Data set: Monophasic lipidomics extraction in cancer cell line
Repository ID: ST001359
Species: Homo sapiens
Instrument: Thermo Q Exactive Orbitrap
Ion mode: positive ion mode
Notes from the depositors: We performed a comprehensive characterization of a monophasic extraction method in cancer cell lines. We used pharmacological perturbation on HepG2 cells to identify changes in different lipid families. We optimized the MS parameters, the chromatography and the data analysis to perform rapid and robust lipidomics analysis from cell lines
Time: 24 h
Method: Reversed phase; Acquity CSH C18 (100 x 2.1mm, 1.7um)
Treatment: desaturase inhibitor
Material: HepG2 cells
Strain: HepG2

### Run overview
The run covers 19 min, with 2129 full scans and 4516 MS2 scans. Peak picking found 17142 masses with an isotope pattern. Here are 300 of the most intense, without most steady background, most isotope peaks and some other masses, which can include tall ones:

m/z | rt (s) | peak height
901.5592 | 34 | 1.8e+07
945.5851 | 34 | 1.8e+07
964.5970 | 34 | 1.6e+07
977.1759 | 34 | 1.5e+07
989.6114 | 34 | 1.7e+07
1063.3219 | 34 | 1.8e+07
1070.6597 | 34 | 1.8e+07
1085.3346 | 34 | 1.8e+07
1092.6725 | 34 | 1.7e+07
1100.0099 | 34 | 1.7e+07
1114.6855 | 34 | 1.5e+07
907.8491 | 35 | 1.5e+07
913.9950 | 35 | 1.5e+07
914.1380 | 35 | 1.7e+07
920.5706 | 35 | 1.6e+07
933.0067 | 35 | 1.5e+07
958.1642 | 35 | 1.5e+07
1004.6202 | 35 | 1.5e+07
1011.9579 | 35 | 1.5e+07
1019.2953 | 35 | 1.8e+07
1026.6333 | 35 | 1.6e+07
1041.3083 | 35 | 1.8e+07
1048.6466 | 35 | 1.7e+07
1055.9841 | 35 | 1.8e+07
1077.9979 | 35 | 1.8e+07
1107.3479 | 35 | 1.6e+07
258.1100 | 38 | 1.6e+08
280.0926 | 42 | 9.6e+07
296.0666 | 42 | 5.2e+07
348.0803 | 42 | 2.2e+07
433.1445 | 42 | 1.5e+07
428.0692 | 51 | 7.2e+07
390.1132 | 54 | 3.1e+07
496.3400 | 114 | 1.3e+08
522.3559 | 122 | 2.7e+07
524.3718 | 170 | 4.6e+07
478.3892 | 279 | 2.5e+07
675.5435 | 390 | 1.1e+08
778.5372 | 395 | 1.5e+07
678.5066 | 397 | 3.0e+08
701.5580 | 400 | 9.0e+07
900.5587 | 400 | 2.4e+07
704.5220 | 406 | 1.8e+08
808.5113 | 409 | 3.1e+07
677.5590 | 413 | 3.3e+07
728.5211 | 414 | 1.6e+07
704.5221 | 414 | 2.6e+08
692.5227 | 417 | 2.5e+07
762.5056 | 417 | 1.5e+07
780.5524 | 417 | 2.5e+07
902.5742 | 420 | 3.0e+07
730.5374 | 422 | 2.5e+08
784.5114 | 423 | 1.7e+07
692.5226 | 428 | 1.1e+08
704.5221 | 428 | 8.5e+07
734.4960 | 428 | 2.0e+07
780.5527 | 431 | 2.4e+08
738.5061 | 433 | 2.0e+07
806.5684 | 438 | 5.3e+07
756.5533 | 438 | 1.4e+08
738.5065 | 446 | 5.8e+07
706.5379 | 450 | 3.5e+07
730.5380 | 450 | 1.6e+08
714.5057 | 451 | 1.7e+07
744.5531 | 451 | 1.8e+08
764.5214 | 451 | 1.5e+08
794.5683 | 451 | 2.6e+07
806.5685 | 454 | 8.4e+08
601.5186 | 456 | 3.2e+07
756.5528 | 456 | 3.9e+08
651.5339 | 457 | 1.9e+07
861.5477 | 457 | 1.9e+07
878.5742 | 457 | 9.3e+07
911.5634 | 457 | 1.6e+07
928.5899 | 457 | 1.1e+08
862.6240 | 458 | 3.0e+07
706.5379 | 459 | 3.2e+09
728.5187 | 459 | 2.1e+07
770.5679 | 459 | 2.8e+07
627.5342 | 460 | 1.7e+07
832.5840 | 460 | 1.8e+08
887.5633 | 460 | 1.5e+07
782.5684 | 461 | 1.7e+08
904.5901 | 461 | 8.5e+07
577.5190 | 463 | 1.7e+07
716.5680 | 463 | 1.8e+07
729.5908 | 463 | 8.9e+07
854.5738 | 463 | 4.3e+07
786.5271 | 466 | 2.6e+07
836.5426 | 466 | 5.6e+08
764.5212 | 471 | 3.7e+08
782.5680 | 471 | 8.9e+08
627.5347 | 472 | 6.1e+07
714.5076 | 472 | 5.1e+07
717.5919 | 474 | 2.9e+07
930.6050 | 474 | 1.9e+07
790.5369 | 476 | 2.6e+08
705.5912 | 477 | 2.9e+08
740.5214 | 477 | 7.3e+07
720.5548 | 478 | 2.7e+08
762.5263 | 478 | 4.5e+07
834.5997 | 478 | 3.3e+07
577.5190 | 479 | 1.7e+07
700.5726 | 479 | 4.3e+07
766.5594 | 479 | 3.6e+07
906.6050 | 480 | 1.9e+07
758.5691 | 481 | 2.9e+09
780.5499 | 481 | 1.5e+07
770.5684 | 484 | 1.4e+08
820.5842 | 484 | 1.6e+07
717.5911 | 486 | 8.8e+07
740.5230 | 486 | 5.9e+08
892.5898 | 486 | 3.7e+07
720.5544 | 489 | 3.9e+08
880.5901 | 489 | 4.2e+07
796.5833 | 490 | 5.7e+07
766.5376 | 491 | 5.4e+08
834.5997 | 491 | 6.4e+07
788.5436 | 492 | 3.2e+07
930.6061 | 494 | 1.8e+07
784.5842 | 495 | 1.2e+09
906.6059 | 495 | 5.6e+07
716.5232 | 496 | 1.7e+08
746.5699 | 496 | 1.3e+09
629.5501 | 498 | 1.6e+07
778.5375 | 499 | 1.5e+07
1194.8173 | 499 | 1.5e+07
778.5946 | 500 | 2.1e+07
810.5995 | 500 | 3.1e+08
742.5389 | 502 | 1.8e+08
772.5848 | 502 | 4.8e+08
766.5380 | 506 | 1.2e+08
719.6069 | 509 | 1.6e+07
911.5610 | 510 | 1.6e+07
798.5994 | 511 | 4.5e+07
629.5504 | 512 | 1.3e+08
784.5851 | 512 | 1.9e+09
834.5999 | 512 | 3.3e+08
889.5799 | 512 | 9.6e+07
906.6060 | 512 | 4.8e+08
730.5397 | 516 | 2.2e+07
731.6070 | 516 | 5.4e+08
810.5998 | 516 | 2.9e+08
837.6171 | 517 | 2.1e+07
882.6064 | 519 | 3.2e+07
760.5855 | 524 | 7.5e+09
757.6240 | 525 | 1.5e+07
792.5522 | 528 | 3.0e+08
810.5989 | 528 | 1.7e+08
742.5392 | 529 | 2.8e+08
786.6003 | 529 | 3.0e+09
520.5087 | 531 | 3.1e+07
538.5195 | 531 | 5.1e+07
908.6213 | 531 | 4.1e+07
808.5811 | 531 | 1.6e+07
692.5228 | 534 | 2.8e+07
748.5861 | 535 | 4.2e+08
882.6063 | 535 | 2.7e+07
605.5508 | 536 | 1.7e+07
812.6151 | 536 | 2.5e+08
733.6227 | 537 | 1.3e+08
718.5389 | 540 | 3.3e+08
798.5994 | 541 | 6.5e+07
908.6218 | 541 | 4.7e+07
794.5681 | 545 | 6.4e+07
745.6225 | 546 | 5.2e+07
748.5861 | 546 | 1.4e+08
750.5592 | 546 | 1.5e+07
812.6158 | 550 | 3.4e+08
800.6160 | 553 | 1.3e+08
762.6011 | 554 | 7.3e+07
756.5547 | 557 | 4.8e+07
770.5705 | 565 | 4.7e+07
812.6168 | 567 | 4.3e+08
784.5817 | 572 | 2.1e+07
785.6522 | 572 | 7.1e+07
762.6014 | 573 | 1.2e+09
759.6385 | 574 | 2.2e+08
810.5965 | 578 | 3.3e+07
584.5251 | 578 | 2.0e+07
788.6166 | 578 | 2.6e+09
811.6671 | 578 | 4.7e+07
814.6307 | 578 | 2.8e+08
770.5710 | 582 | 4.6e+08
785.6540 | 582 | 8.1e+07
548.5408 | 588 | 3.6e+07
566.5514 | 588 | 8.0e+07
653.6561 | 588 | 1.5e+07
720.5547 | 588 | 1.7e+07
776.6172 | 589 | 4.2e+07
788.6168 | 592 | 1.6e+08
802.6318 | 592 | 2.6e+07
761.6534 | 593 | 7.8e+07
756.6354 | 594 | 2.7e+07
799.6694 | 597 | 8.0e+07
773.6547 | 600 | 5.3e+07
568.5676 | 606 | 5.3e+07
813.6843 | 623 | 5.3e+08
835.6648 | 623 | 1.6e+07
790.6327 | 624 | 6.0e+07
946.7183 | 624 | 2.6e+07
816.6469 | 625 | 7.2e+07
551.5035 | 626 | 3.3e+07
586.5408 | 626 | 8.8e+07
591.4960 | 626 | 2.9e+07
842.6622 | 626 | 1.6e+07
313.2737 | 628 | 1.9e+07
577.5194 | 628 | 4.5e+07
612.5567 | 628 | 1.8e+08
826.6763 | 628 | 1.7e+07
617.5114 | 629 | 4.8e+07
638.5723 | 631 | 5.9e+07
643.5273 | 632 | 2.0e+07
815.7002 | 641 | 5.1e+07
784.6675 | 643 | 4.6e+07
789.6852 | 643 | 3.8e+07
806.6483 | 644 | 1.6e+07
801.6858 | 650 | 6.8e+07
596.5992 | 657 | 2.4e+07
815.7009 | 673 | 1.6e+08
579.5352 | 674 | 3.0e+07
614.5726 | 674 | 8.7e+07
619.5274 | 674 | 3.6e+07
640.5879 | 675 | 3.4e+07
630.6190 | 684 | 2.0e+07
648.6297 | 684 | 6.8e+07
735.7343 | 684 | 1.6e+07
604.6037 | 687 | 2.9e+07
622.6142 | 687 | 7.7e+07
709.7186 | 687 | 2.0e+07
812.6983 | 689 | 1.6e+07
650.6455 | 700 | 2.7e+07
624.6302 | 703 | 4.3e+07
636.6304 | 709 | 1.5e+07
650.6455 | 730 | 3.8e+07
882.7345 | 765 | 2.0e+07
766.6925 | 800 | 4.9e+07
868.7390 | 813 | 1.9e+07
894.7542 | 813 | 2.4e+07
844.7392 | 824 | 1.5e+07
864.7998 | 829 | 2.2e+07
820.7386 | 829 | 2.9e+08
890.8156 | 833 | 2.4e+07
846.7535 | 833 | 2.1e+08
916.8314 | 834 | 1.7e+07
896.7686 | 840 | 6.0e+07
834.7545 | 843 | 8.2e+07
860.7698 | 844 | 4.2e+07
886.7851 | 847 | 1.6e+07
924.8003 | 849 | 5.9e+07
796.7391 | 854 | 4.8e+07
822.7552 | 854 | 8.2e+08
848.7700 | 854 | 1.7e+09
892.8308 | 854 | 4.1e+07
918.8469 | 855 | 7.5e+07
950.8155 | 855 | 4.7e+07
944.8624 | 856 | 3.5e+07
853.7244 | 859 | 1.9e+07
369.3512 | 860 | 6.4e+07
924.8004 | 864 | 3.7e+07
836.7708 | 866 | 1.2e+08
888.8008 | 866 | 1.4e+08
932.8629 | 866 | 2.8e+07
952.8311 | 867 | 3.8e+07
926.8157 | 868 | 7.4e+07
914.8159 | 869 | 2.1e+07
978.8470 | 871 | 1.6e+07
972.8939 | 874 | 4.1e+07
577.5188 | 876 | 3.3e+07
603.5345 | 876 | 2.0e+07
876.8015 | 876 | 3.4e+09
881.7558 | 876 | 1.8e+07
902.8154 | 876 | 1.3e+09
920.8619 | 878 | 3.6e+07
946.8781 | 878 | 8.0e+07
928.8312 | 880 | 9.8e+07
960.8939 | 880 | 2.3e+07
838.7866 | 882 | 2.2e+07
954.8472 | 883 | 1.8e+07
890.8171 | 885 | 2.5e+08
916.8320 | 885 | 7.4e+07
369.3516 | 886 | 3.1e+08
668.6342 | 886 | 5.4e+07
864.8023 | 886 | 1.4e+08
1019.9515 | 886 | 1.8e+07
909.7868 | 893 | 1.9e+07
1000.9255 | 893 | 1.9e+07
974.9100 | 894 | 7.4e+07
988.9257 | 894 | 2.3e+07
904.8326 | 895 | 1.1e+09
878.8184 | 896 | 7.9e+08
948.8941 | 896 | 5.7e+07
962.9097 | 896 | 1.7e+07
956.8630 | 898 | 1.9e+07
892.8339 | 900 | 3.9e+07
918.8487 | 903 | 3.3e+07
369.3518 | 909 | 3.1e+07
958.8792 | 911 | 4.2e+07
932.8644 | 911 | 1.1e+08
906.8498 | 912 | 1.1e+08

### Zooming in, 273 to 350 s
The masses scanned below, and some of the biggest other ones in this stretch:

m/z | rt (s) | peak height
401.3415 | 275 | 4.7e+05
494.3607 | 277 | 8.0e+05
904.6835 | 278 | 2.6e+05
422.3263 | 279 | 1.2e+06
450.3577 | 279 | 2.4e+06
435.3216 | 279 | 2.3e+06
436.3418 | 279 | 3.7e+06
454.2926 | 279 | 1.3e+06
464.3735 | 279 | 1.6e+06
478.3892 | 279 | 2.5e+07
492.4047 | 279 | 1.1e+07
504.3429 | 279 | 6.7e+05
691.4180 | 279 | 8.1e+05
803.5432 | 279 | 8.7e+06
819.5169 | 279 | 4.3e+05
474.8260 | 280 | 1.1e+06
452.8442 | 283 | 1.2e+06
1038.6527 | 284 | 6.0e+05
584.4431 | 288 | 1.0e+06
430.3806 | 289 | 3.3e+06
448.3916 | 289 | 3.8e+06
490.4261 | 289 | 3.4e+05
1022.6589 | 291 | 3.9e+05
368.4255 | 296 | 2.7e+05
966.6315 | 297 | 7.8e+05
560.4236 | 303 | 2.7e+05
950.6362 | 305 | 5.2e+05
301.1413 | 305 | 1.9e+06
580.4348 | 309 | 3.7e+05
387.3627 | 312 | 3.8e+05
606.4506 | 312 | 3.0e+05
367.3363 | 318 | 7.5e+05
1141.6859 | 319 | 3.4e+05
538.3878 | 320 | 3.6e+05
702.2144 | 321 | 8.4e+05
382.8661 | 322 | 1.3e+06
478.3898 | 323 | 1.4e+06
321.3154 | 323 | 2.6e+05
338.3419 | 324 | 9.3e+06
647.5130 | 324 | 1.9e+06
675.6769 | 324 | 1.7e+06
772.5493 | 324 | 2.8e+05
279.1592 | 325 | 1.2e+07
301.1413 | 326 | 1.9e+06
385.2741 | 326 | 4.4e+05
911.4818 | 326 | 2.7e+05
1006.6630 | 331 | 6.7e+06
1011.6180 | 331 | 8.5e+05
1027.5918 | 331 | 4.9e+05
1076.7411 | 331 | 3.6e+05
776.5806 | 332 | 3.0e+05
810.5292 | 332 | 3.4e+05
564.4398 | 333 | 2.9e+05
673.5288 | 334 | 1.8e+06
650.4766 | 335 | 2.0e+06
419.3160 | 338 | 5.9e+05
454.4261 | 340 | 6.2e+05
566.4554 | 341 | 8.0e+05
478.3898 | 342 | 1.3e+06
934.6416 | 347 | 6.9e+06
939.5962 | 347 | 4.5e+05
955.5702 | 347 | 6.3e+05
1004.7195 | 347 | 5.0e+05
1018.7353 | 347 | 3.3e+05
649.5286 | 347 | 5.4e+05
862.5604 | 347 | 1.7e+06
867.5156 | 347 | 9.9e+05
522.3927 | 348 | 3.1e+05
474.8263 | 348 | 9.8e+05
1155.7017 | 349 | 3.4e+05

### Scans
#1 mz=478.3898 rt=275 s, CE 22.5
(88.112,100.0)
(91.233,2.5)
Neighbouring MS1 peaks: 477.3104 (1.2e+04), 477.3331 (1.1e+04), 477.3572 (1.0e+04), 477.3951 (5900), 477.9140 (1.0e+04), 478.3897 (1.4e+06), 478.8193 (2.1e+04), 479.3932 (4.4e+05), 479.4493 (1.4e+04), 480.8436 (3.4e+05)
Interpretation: The ion is C29H52NO4+.
Peak assignments: 88.112 = C5H14N+

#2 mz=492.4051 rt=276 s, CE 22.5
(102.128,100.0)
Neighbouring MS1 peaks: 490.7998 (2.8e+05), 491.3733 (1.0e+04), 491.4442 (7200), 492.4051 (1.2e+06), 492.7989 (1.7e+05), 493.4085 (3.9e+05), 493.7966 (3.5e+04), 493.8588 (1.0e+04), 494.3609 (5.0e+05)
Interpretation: Ion formula probably C30H54NO4+.
Peak assignments: 102.128 = C6H16N+

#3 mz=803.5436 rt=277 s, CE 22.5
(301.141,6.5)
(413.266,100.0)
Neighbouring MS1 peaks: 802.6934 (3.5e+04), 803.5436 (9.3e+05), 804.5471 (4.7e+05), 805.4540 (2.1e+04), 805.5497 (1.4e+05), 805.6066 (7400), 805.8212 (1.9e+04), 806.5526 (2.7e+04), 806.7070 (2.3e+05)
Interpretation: Ion formula probably C48H76NaO8+.
Peak assignments: 301.141 = C16H22NaO4+; 413.266 = C24H38NaO4+

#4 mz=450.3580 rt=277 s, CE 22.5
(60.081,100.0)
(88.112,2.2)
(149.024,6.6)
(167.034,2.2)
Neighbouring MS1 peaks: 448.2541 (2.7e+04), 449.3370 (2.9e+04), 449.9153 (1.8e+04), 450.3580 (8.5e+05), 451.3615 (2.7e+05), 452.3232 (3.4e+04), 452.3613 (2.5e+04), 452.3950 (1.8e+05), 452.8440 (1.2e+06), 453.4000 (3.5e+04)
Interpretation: The ion is C27H48NO4+.
Peak assignments: 60.081 = C3H10N+; 149.024 = C8H5O3+

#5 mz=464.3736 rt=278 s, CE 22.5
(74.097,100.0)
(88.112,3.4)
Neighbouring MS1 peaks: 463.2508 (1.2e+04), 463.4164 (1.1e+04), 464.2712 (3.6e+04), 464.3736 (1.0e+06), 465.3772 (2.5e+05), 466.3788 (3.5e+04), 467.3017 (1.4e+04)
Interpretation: Ion formula probably C28H50NO4+.
Peak assignments: 74.097 = C4H12N+

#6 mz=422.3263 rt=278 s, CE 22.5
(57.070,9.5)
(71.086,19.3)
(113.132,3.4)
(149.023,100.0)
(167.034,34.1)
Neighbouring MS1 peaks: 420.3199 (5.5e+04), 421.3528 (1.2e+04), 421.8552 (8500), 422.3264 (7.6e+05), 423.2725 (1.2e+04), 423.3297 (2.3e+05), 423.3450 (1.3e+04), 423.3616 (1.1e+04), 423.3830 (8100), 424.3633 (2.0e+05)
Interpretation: C25H44NO4+; most likely C25H40O4 as [M+NH4]+. No structure assigned. Likely class: Benzene and substituted derivatives.
Peak assignments: 57.070 = C4H9+; 71.086 = C5H11+; 149.023 = C8H5O3+; 167.034 = C8H7O4+

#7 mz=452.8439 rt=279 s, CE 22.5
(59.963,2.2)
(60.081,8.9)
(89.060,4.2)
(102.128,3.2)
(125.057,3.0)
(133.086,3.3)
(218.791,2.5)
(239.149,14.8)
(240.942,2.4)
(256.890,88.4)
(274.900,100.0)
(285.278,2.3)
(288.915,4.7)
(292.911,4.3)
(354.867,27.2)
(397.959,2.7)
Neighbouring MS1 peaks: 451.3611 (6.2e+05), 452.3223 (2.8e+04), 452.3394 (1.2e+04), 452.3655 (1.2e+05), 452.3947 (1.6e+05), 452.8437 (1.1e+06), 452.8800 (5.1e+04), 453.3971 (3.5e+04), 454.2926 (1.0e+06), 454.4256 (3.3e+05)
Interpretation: Reads as inorganic or metal-containing ion.

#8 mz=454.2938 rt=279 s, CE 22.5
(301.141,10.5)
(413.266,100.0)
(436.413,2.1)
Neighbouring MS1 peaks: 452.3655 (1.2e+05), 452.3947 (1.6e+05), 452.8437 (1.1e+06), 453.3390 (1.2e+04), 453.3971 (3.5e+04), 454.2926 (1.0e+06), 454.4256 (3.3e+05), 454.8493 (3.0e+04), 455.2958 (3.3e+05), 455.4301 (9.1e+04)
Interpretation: Ion formula probably C26H41NNaO4+. Another ion of the same compound would help confirm this.
Peak assignments: 301.141 = C16H22NaO4+; 413.266 = C24H38NaO4+ loss of C2H3N

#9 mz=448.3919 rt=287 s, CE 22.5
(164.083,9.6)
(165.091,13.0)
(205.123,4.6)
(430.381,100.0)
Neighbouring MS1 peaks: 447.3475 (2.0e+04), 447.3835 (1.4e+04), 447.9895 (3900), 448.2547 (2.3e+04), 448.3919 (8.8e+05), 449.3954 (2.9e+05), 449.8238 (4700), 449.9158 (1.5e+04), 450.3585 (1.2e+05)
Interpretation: Neutral losses: H2O to 430.381. Candidate ion formulas, none certain: C27H50N3O2+ 0.59. Top candidate: [M+H]+ of C27H49N3O2. If C27H50N3O2+: peaks explained: 430.381 C27H48N3O+, 205.123 C13H17O2+, 165.091 C10H13O2+. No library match.

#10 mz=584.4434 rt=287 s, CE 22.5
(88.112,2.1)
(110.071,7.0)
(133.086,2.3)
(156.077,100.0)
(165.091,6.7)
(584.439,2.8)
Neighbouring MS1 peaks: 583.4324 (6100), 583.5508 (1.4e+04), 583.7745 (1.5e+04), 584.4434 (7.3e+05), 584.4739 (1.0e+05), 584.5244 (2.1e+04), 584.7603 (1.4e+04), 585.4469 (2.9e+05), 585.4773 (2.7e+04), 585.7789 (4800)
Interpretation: Candidate ion formulas, none certain: C35H58N3O4+ 0.16. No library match.

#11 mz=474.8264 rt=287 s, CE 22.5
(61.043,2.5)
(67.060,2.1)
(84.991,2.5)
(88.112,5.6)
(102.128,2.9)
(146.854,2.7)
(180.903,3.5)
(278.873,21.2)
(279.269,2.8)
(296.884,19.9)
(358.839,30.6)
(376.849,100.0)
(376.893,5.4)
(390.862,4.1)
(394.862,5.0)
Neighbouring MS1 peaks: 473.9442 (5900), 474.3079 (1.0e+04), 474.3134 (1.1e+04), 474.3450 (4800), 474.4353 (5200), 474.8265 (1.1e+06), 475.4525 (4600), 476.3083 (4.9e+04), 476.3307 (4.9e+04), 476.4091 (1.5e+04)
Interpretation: Reads as inorganic or metal-containing ion.

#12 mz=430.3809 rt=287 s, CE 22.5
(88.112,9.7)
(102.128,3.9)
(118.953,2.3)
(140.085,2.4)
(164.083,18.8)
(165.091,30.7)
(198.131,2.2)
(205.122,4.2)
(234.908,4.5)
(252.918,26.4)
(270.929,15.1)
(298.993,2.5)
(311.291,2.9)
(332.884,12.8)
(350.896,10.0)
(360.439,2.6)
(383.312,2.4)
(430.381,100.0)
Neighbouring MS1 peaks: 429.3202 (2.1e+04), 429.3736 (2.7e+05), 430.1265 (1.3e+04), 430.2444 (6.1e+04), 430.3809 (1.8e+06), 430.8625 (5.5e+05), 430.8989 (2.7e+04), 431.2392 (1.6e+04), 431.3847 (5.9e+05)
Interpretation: By mass alone: 102.128 C6H16N+, 88.112 C5H14N+. Formula: undetermined. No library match.

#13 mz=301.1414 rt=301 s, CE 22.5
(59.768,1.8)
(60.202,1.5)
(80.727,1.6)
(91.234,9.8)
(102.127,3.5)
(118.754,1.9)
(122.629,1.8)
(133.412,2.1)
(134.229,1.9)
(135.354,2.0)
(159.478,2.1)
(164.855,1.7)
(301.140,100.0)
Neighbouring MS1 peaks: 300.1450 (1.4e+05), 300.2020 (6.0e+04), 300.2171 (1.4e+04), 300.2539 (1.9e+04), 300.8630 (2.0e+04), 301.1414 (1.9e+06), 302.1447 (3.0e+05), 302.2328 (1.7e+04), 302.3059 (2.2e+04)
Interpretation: The ion is C16H22NaO4+. Another ion of the same compound would help confirm this.

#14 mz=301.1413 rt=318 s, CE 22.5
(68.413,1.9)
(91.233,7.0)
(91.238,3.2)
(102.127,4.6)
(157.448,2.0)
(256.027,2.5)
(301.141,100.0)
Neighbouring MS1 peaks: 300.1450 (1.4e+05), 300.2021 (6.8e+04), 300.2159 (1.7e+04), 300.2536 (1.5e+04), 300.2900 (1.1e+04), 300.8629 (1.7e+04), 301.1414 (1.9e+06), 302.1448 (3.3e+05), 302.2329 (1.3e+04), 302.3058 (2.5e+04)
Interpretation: The ion is C16H22NaO4+. Another ion of the same compound would help confirm this.

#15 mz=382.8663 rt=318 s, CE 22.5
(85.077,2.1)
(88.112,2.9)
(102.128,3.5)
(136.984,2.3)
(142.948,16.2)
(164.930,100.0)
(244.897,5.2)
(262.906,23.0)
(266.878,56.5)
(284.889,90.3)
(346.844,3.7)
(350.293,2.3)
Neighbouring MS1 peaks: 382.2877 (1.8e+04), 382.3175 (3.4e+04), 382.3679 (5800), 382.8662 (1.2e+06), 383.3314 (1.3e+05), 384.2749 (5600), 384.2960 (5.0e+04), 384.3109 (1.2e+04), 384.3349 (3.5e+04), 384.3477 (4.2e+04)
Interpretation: Reads as inorganic or metal-containing ion.

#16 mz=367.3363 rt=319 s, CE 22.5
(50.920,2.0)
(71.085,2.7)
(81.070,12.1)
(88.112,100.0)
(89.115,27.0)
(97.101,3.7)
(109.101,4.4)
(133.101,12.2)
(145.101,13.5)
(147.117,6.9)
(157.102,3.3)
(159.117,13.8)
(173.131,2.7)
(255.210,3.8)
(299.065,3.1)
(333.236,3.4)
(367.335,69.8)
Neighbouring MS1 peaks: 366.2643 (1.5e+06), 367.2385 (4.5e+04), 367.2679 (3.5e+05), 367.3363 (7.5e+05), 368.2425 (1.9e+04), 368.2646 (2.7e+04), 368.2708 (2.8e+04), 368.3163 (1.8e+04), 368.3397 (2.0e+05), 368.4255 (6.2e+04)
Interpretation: Ion formula probably C27H43+. May be an in-source fragment. Much of the strong signal is not assigned to this ion.

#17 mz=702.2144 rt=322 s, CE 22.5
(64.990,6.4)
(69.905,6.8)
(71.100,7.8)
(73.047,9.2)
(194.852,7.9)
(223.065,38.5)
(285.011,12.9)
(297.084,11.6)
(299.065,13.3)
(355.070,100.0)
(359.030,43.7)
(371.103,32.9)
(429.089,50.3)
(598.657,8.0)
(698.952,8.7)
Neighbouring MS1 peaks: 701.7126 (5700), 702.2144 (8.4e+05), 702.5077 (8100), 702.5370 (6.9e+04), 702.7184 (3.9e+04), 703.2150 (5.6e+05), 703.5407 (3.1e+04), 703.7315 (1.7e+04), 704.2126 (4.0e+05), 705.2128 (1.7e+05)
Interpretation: Reads as siloxane background ion.

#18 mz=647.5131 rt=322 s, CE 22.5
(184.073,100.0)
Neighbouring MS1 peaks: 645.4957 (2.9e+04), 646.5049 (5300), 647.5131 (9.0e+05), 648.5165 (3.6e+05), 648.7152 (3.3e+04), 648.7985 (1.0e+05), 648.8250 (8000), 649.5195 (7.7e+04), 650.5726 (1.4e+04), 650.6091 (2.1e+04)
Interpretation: Lipid SM 30:1;O2 (C35H71N2O6P, [M+H]+); chains and positions are not fixed.
Peak assignments: 184.073 = C5H15NO4P+

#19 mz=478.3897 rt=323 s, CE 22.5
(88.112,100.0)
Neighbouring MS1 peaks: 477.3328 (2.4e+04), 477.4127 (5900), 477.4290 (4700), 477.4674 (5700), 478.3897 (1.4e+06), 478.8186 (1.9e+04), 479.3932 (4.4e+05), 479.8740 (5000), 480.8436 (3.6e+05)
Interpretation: The ion is C29H52NO4+. This scan alone may not settle the call.
Peak assignments: 88.112 = C5H14N+

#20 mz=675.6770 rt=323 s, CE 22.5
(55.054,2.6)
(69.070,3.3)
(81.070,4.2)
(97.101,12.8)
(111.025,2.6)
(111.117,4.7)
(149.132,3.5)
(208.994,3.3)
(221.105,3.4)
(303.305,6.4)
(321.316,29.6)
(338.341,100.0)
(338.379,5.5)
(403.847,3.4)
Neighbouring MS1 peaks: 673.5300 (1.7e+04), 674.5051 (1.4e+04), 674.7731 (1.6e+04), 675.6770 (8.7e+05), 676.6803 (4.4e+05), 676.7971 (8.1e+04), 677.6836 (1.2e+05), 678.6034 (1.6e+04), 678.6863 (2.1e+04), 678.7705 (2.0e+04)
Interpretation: The ion is C44H87N2O2+.
Peak assignments: 81.070 = C6H9+; 97.101 = C7H13+; 111.117 = C8H15+; 303.305 = C22H39+; 321.316 = C22H41O+; 338.341 = C22H44NO+; 338.379 = C23H48N+

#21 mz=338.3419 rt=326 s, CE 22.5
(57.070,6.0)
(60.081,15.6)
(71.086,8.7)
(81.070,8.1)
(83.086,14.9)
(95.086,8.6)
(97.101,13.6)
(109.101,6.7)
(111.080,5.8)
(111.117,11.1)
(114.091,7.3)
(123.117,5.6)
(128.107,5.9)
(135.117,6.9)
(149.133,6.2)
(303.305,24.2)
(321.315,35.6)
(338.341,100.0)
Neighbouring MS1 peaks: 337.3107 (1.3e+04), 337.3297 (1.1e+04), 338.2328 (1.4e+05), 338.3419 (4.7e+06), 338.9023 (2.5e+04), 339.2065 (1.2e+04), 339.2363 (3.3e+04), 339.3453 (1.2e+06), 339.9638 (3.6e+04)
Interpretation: Lipid FA 22:1 amide (C22H43NO, [M+H]+), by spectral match.
Peak assignments: 57.070 = C4H9+; 71.086 = C5H11+; 81.070 = C6H9+; 83.086 = C6H11+; 95.086 = C7H11+; 97.101 = C7H13+; 109.101 = C8H13+; 111.080 = C7H11O+; 111.117 = C8H15+; 114.091 = C6H12NO+; 123.117 = C9H15+; 128.107 = C7H14NO+; 135.117 = C10H15+; 149.133 = C11H17+; 303.305 = C22H39+ loss of H2O + NH3; 321.315 = C22H41O+ loss of NH3; 338.341 = C22H44NO+ precursor

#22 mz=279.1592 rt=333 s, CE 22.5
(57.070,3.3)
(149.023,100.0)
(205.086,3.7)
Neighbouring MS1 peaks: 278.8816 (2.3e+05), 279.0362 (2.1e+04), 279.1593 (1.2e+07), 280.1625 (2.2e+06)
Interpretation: Tentatively Dibutyl phthalate, CCCCOC(=O)c1ccccc1C(=O)OCCCC or a related isomer (C16H22O4, [M+H]+). Likely class: Benzene and substituted derivatives.
Peak assignments: 149.023 = C8H5O3+
Structure candidates for C16H22O4 [M+H]+, most likely first: Dibutyl phthalate, CCCCOC(=O)c1ccccc1C(=O)OCCCC, p=38%; Butyl isobutyl phthalate, CCCCOC(=O)c1ccccc1C(=O)OCC(C)C, p=9%; Octyl hydrogen phthalate, CCCCCCCCOC(=O)c1ccccc1C(=O)O, p=6%; Diisobutyl phthalate, CC(C)COC(=O)c1ccccc1C(=O)OCC(C)C, p=3%; other, p=44%

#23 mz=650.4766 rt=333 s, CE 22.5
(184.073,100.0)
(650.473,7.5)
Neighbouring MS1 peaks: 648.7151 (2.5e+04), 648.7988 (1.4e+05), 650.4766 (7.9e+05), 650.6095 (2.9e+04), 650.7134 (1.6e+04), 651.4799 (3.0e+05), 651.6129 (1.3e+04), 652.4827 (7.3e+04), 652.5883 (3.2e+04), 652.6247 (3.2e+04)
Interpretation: Fragments are those of a phosphatidylcholine. Mass fits PC 26:0, C34H68NO8P, as [M+H]+.
Peak assignments: 184.073 = C5H15NO4P+; 650.473 = C34H69NO8P+ precursor

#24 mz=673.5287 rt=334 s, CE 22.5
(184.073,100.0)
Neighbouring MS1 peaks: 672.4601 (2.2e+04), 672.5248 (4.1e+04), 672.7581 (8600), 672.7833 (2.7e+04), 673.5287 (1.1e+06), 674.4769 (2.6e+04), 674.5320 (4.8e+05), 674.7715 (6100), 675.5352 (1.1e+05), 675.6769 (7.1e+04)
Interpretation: Probably SM 32:2;O2, C37H73N2O6P, as [M+H]+.
Peak assignments: 184.073 = C5H15NO4P+

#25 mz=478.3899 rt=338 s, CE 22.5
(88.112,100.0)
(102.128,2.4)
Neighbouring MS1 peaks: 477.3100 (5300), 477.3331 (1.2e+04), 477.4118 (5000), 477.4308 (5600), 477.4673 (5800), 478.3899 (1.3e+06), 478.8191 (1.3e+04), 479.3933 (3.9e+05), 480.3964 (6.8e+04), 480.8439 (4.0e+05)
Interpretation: The ion is C29H52NO4+.
Peak assignments: 88.112 = C5H14N+

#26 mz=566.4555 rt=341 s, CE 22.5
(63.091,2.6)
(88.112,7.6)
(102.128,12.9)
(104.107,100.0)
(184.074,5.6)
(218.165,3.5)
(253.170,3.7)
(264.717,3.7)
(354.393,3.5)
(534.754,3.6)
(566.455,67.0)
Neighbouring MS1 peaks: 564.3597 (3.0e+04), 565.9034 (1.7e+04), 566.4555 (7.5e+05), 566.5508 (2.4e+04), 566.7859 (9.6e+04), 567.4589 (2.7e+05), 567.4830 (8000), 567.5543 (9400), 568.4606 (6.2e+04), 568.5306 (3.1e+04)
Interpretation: Probably LPC O-22:0, C30H64NO6P, as [M+H]+.
Peak assignments: 88.112 = C5H14N+; 102.128 = C6H16N+; 104.107 = C5H14NO+; 184.074 = C5H15NO4P+; 566.455 = C30H65NO6P+ precursor

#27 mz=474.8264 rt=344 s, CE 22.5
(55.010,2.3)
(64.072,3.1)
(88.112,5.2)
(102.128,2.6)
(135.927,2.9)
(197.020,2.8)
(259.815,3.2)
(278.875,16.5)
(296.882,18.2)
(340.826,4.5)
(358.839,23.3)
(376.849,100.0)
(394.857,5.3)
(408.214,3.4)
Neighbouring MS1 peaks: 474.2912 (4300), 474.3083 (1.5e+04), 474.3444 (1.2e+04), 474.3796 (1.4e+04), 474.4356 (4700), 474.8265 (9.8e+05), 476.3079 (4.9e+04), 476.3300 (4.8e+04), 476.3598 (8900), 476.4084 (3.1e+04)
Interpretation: Reads as inorganic or metal-containing ion.

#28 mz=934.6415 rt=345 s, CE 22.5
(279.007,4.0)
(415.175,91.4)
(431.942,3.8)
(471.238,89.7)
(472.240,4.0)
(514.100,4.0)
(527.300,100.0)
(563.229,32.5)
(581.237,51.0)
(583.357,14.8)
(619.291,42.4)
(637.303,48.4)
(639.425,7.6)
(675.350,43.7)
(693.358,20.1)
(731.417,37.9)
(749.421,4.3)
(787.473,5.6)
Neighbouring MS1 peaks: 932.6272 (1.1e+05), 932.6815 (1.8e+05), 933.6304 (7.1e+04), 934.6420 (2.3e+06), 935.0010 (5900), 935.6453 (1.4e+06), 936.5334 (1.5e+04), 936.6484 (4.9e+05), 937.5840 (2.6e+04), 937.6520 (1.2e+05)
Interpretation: [M+NH4]+ of C56H84O10; best candidate, uncertain: CC(C)(C)c1cc(CCC(=O)OCC(CO)(COC(=O)CCc2cc(C(C)(C)C)c(O)c(C(C)(C)C)c2)COC(=O)CCc2cc(C(C)(C)C)c(O)c(C(C)(C)C)c2)cc(C(C)(C)C)c1O.
Peak assignments: 415.175 = C23H27O7+; 471.238 = C27H35O7+; 527.300 = C31H43O7+; 581.237 = C32H37O10+; 637.303 = C36H45O10+; 639.425 = C39H59O7+
Structure candidates for C56H84O10 [M+NH4]+, most likely first: CC(C)(C)c1cc(CCC(=O)OCC(CO)(COC(=O)CCc2cc(C(C)(C)C)c(O)c(C(C)(C)C)c2)COC(=O)CCc2cc(C(C)(C)C)c(O)c(C(C)(C)C)c2)cc(C(C)(C)C)c1O, p=69%; other, p=31%

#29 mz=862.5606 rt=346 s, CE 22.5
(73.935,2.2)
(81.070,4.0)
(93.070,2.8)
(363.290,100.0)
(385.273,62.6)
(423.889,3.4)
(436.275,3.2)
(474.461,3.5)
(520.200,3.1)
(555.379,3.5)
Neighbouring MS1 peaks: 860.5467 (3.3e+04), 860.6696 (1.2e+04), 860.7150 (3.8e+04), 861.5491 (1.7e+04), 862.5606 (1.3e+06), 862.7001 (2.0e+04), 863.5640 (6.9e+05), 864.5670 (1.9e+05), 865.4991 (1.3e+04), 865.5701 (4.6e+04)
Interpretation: The ion is C48H81NO10P+.
Peak assignments: 363.290 = C23H39O3+

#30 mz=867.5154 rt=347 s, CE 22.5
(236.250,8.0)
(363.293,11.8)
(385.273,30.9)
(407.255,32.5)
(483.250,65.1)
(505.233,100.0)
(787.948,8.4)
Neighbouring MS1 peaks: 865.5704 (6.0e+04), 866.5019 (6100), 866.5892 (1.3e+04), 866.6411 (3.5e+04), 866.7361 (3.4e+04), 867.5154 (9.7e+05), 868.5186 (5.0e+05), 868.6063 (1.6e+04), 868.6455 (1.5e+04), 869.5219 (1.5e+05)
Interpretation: Ion formula probably C48H77NaO10P+.

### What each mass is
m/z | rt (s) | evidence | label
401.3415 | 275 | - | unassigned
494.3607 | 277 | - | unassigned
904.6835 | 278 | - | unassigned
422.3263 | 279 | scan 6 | probably C25H40O4 [M+NH4]+
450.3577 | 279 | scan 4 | C27H48NO4+
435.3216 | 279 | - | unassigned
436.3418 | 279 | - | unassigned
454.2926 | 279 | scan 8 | tentatively C26H41NNaO4+
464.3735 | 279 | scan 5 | tentatively C28H50NO4+
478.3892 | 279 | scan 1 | C29H52NO4+
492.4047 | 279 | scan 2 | tentatively C30H54NO4+
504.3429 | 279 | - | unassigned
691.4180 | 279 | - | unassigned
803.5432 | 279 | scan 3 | tentatively C48H76NaO8+
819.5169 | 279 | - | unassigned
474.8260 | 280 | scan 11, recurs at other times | probably an inorganic or metal-containing ion (perhaps background, or a peak's tail)
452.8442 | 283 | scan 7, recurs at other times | probably an inorganic or metal-containing ion (perhaps background, or a peak's tail)
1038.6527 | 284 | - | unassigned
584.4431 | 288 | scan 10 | unassigned
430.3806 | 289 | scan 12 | unassigned
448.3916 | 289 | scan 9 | unassigned
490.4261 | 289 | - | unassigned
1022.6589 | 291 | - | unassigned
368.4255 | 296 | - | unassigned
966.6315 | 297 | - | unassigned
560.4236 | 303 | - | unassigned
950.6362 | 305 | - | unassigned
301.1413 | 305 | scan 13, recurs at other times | probably C16H22NaO4+ (perhaps background, or a peak's tail)
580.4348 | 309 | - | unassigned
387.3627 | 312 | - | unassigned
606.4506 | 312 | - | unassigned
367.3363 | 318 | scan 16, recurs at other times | tentatively C27H43+ (the spectrum may be mixed) (perhaps background, or a peak's tail)
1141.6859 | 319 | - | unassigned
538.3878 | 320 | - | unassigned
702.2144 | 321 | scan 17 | probably a siloxane background ion
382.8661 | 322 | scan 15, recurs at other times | probably an inorganic or metal-containing ion (perhaps background, or a peak's tail)
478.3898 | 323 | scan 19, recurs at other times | probably C29H52NO4+ (perhaps background, or a peak's tail)
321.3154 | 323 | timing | probably [M+H-NH3]+ of the molecule that gives 338.3419 (putatively FA 22:1 amide), usually a lab contaminant
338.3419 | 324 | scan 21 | putatively FA 22:1 amide, C22H43NO [M+H]+, usually a lab contaminant
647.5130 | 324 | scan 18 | SM 30:1;O2, C35H71N2O6P [M+H]+
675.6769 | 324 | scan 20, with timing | probably [2M+H]+ of the molecule that gives 338.3419 (putatively FA 22:1 amide), usually a lab contaminant
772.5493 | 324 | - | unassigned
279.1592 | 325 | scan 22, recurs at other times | tentatively Dibutyl phthalate or an isomer, C16H22O4 [M+H]+, usually a lab contaminant (perhaps background, or a peak's tail)
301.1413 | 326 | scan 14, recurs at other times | probably C16H22NaO4+ (perhaps background, or a peak's tail)
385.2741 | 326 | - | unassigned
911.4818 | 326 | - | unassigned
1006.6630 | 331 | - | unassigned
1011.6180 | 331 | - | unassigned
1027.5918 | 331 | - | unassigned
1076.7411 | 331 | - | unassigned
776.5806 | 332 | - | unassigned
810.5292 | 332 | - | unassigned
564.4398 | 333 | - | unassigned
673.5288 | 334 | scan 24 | likely SM 32:2;O2, C37H73N2O6P [M+H]+
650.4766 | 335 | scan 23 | PC 26:0, C34H68NO8P [M+H]+
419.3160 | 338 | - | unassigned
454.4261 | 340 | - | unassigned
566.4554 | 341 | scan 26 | likely LPC O-22:0, C30H64NO6P [M+H]+
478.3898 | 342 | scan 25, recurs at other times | C29H52NO4+ (perhaps background, or a peak's tail)
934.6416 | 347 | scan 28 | tentatively CC(C)(C)c1cc(CCC(=O)OCC(CO)(COC(=O)CCc2cc(C(C)(C)C)c(O)c(C(C)(C)C)c2)COC(=O)CCc2cc(C(C)(C)C)c(O)c(C(C)(C)C)c2)cc(C(C)(C)C)c1O, C56H84O10 [M+NH4]+, usually a lab contaminant
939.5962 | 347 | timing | probably [M+Na]+ of the molecule that gives 934.6416 (C56H84O10), usually a lab contaminant
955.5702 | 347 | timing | probably [M+K]+ of the molecule that gives 934.6416 (C56H84O10), usually a lab contaminant
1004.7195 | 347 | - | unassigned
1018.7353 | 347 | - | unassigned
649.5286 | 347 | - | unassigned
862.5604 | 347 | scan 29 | C48H81NO10P+
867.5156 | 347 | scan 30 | tentatively C48H77NaO10P+
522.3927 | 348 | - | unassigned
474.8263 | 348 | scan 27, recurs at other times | probably an inorganic or metal-containing ion (perhaps background, or a peak's tail)
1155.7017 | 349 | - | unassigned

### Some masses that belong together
- At 324 s, 3 masses probably come from one molecule, putatively FA 22:1 amide (C22H43NO), usually a lab contaminant: 338.3419 [M+H]+, 675.6769 [2M+H]+ and 321.3154 [M+H-NH3]+.
- At 347 s, 3 masses probably come from one molecule, tentatively CC(C)(C)c1cc(CCC(=O)OCC(CO)(COC(=O)CCc2cc(C(C)(C)C)c(O)c(C(C)(C)C)c2)COC(=O)CCc2cc(C(C)(C)C)c(O)c(C(C)(C)C)c2)cc(C(C)(C)C)c1O (C56H84O10), usually a lab contaminant: 934.6416 [M+NH4]+, 939.5962 [M+Na]+ and 955.5702 [M+K]+.